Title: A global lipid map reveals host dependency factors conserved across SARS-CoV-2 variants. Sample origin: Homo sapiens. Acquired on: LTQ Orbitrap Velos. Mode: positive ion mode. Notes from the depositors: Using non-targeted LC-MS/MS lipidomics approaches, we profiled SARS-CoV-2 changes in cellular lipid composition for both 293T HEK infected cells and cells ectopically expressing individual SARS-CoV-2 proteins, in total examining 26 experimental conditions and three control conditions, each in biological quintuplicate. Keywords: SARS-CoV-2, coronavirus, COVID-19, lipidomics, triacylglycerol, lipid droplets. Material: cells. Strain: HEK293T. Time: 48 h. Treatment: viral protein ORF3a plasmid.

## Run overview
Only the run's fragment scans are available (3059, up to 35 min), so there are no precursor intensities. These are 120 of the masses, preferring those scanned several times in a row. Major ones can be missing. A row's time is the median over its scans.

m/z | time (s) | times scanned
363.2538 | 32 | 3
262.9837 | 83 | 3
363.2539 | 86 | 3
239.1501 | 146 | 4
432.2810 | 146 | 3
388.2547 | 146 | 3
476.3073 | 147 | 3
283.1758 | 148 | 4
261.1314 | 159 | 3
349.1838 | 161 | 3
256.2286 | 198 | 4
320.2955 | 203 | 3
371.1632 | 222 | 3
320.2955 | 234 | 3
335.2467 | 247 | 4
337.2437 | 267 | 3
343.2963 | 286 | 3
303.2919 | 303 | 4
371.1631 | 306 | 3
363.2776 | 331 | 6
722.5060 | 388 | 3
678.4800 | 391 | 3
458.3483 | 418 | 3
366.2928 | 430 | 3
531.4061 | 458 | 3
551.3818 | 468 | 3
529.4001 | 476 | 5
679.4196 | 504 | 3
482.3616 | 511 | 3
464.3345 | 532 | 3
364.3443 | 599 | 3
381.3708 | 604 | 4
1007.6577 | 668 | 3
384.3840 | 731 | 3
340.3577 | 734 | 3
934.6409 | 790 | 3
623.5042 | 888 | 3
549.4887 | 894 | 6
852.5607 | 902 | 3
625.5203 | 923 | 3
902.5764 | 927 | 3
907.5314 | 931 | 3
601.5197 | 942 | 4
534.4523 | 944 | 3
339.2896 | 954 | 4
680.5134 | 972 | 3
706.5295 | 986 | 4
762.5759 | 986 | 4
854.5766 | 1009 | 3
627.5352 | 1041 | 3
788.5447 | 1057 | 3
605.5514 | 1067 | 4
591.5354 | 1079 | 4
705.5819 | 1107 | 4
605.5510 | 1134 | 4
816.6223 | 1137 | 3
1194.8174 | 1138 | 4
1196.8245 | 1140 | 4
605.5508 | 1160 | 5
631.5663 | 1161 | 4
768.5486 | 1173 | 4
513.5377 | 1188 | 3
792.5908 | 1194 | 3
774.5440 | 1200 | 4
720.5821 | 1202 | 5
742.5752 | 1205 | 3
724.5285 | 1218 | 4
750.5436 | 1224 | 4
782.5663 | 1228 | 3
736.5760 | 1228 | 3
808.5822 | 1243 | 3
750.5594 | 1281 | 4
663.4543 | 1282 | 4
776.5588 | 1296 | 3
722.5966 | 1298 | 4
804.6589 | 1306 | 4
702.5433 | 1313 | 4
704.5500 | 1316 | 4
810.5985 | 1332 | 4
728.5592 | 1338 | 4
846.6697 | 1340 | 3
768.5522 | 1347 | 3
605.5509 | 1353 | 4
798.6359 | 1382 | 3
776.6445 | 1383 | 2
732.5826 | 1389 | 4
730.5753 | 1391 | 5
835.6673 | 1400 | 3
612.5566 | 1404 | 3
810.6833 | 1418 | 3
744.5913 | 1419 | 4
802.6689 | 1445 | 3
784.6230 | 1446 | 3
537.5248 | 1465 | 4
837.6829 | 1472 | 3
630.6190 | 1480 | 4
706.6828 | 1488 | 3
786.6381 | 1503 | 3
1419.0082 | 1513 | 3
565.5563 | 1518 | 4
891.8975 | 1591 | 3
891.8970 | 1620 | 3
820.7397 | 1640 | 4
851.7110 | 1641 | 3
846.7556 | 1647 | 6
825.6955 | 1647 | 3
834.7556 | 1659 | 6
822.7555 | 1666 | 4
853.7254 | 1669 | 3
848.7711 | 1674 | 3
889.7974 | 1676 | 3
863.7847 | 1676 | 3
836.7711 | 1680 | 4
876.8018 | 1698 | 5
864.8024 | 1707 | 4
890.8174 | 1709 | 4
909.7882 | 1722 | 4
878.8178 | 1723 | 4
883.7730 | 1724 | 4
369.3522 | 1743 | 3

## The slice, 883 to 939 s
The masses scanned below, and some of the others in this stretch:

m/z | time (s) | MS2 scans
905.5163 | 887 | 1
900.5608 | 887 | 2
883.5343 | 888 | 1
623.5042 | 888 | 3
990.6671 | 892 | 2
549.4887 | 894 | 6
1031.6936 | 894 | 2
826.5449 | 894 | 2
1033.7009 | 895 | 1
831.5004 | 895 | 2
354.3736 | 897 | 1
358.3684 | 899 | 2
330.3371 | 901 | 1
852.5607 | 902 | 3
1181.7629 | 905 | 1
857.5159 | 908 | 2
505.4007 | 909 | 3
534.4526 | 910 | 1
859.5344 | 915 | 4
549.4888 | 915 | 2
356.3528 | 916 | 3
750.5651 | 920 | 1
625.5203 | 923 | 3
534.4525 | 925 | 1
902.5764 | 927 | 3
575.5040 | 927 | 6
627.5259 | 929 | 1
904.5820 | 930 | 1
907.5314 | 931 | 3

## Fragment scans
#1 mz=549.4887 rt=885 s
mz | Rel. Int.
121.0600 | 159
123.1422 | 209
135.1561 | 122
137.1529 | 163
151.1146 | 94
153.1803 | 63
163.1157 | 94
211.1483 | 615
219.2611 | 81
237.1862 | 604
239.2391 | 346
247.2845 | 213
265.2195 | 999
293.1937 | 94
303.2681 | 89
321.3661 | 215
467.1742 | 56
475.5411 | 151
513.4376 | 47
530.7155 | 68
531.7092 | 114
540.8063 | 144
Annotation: Ion formula probably C35H65O4+. Much of the strong signal is not assigned to this ion.

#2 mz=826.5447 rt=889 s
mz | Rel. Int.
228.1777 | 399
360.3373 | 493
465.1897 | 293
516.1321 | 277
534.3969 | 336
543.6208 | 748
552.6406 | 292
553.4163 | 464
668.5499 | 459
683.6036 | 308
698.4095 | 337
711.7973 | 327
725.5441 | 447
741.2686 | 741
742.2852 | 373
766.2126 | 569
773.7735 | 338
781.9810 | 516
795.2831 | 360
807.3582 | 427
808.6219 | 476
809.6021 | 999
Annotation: Ion formula probably C41H81NO13P+. Another ion of the same compound would help confirm this. Much of the strong signal is not assigned to this ion.

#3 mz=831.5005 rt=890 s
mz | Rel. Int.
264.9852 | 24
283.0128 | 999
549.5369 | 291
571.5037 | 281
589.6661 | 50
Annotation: C41H77NaO13P+; most likely C41H77O13P as [M+Na]+. No structure assigned. Class: Glycerophospholipids. This scan alone may not settle the call.

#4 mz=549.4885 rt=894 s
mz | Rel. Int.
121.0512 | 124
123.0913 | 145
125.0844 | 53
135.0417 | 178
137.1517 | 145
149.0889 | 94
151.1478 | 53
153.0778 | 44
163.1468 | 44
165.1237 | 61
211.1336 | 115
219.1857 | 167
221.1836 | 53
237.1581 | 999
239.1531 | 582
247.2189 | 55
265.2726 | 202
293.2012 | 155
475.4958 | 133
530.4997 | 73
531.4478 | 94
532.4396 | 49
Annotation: Ion formula C35H65O4+; adduct and structure open. This scan alone may not settle the call. Much of the strong signal is not assigned to this ion.

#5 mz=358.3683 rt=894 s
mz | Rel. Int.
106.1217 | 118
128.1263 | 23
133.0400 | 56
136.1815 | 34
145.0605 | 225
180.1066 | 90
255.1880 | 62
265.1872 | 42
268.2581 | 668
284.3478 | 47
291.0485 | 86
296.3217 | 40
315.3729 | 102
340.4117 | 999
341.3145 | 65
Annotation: Ion formula probably C22H48NO2+. Much of the strong signal is not assigned to this ion.

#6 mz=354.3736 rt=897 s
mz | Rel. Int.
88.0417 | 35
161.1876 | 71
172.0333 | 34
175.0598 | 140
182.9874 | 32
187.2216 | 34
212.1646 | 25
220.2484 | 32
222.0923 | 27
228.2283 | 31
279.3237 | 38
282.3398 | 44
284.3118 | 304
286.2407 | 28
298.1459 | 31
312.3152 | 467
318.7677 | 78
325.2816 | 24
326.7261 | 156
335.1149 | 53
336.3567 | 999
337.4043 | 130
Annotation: Ion formula probably C23H48NO+. This scan alone may not settle the call. Much of the strong signal is not assigned to this ion.

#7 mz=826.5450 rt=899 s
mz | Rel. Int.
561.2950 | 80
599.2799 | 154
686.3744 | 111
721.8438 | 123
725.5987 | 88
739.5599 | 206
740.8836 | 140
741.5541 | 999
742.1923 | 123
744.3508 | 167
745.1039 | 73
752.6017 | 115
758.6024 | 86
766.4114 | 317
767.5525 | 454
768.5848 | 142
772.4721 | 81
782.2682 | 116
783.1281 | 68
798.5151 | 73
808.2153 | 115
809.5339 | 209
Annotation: Elutes with scan 3, and together they fit one molecule, C41H77O13P, as [M+Na]+ there and [M+NH4]+ here. The ion is then C41H81NO13P+.

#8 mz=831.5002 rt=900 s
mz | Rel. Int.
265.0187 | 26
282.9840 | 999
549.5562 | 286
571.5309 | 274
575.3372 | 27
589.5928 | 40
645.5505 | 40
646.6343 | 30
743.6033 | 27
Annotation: Ion formula probably C41H77NaO13P+. This scan alone may not settle the call.

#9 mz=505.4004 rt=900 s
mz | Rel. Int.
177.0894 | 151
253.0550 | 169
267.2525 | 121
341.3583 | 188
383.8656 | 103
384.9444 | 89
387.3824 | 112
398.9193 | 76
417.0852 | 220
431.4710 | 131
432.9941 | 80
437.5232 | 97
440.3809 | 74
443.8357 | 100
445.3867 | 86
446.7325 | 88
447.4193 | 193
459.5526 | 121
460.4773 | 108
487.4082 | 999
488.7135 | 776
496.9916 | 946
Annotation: Ion formula probably C30H53N2O4+. This scan alone may not settle the call. Much of the strong signal is not assigned to this ion.

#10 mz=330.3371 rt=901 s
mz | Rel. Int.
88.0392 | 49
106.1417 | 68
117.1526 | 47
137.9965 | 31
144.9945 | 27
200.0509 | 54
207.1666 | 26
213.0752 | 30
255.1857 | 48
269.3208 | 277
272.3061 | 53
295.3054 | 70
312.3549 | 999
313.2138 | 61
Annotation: Ion formula C20H44NO2+; adduct and structure open. Much of the strong signal is not assigned to this ion.

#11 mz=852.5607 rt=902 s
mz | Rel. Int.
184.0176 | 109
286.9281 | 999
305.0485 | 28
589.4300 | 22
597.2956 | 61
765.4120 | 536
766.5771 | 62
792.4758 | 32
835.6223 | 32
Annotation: Ion formula probably C43H83NO13P+. Another ion of the same compound would help confirm this.

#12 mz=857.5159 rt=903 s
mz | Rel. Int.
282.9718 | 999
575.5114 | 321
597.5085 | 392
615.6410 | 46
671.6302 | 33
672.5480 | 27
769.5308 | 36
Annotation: Likely the lipid PI 34:2 (C43H79O13P, [M+Na]+). This scan alone may not settle the call.

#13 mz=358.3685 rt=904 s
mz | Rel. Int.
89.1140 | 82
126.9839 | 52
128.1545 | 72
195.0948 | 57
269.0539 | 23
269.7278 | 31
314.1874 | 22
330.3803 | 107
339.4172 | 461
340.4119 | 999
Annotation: Ion formula probably C22H48NO2+.

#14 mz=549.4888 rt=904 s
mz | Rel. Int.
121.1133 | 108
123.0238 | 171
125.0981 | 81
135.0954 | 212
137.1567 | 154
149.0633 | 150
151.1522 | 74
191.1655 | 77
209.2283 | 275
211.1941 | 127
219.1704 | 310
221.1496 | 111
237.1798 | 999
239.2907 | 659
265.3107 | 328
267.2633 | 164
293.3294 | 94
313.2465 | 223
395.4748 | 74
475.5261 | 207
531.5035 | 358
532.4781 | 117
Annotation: Ion formula probably C35H65O4+. This scan alone may not settle the call. Much of the strong signal is not assigned to this ion.

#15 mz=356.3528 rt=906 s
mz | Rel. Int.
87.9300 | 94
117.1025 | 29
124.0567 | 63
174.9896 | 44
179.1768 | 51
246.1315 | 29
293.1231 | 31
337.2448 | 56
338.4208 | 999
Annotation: Ion formula probably C22H46NO2+. Much of the strong signal is not assigned to this ion.

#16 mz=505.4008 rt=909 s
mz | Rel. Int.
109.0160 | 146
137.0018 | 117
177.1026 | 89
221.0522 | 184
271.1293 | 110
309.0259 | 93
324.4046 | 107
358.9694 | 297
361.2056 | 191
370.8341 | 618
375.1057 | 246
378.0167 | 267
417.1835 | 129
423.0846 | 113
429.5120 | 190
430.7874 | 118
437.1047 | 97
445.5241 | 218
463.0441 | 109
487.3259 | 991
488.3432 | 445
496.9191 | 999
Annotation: Ion formula probably C30H53N2O4+. This scan alone may not settle the call. Much of the strong signal is not assigned to this ion.

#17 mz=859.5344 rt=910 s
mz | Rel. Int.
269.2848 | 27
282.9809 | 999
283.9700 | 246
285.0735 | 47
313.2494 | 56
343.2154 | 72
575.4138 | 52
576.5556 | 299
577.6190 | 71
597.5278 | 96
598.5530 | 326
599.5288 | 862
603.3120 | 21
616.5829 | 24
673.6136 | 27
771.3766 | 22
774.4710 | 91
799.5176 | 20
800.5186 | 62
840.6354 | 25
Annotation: Ion formula probably C45H80O13P+. This scan alone may not settle the call.

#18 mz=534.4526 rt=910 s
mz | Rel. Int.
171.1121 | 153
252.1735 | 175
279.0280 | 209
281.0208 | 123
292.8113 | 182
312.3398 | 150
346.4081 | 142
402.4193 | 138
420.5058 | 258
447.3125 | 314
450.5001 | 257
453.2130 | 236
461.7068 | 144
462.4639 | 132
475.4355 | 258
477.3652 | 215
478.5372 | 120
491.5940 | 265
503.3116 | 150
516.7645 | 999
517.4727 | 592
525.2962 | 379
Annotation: Ion formula probably C33H60NO4+. Much of the strong signal is not assigned to this ion.

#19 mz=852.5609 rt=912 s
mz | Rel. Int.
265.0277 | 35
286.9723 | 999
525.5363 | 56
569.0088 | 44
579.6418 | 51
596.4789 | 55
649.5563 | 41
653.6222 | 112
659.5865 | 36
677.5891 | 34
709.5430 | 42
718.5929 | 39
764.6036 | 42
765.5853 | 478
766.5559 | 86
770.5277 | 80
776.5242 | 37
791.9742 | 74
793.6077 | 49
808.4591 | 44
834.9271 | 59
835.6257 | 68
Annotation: Ion formula probably C43H83NO13P+. Another ion of the same compound would help confirm this.

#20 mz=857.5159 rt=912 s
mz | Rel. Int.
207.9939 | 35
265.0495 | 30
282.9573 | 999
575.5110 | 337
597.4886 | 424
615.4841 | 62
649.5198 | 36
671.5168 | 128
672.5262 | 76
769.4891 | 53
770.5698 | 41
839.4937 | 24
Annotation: Ion formula probably C43H79NaO13P+. This scan alone may not settle the call.

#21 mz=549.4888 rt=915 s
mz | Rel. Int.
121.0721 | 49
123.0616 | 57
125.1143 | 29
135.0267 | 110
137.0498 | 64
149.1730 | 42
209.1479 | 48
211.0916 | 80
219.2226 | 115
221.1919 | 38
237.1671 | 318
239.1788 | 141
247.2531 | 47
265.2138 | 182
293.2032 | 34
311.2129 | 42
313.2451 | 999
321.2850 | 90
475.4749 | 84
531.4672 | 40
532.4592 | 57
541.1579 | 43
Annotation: Ion formula C35H65O4+; adduct and structure open. This scan alone may not settle the call. Much of the strong signal is not assigned to this ion.

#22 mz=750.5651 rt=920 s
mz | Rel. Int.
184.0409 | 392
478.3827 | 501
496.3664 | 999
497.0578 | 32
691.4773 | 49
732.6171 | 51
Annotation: Ion formula probably C40H81NO9P+. This scan alone may not settle the call. Much of the strong signal is not assigned to this ion.

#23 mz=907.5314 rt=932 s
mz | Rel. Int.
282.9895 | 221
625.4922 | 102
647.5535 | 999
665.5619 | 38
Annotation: C47H81NaO13P+; most likely C47H81O13P as [M+Na]+. No structure assigned. This scan alone may not settle the call.

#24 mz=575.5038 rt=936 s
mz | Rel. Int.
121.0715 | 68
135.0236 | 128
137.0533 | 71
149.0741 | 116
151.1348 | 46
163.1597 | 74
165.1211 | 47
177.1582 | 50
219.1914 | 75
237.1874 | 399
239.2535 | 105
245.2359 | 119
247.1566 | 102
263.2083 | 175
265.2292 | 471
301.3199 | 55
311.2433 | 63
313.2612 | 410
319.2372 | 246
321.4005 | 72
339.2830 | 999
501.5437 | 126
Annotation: Ion formula probably C37H67O4+. This scan alone may not settle the call. Much of the strong signal is not assigned to this ion.

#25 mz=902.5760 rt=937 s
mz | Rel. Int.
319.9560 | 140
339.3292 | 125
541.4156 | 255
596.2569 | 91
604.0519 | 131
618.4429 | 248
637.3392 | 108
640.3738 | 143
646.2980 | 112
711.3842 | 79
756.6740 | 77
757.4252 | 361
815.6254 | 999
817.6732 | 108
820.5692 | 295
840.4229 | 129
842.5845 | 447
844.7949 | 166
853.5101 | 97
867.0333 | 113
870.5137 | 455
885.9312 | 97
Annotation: Comes out with scan 23, and the two masses fit one molecule, C47H81O13P, as [M+Na]+ there and [M+NH4]+ here. So this ion is probably C47H85NO13P+.

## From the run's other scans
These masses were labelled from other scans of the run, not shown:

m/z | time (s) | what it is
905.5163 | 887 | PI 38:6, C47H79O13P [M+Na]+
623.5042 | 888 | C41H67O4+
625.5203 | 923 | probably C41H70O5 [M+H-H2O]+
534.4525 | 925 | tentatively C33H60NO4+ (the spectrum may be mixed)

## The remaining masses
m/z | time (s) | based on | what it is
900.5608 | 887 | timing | probably [M+NH4]+ of the molecule that gives 905.5163 (PI 38:6)
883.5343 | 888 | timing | probably [M+H]+ of the molecule that gives 905.5163 (PI 38:6)
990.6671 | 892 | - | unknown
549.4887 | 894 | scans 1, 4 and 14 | tentatively C35H65O4+ (the spectrum may be mixed)
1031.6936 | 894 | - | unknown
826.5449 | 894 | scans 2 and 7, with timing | probably [M+NH4]+ of the molecule that gives 831.5004 (C41H77O13P)
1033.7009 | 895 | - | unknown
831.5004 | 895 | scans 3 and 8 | probably C41H77O13P [M+Na]+
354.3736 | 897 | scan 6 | tentatively C23H48NO+ (the spectrum may be mixed)
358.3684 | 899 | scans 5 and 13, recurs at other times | tentatively C22H48NO2+ (the spectrum may be mixed) (perhaps background, or a peak's tail)
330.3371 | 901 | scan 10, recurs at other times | probably C20H44NO2+ (the spectrum may be mixed) (perhaps background, or a peak's tail)
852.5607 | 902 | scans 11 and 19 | tentatively C43H83NO13P+
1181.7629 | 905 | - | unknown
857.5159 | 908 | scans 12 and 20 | likely PI 34:2, C43H79O13P [M+Na]+
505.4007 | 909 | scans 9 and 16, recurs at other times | tentatively C30H53N2O4+ (the spectrum may be mixed) (perhaps background, or a peak's tail)
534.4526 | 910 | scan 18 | tentatively C33H60NO4+ (the spectrum may be mixed)
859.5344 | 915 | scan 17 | tentatively C45H80O13P+
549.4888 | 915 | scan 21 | probably C35H65O4+ (the spectrum may be mixed)
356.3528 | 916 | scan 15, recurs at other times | tentatively C22H46NO2+ (the spectrum may be mixed) (perhaps background, or a peak's tail)
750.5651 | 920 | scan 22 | tentatively C40H81NO9P+ (the spectrum may be mixed)
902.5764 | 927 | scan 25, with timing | probably [M+NH4]+ of the molecule that gives 907.5314 (C47H81O13P)
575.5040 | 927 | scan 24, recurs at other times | tentatively C37H67O4+ (the spectrum may be mixed) (perhaps background, or a peak's tail)
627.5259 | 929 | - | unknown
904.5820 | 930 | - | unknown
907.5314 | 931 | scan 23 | probably C47H81O13P [M+Na]+

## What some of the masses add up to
- At 887 s, 3 masses probably come from one molecule, PI 38:6 (C47H79O13P): 905.5163 [M+Na]+, 883.5343 [M+H]+ and 900.5608 [M+NH4]+.
- At 895 s, 2 masses probably come from one molecule, C41H77O13P: 831.5004 [M+Na]+ and 826.5449 [M+NH4]+.
- At 931 s, 2 masses probably come from one molecule, C47H81O13P: 907.5314 [M+Na]+ and 902.5764 [M+NH4]+.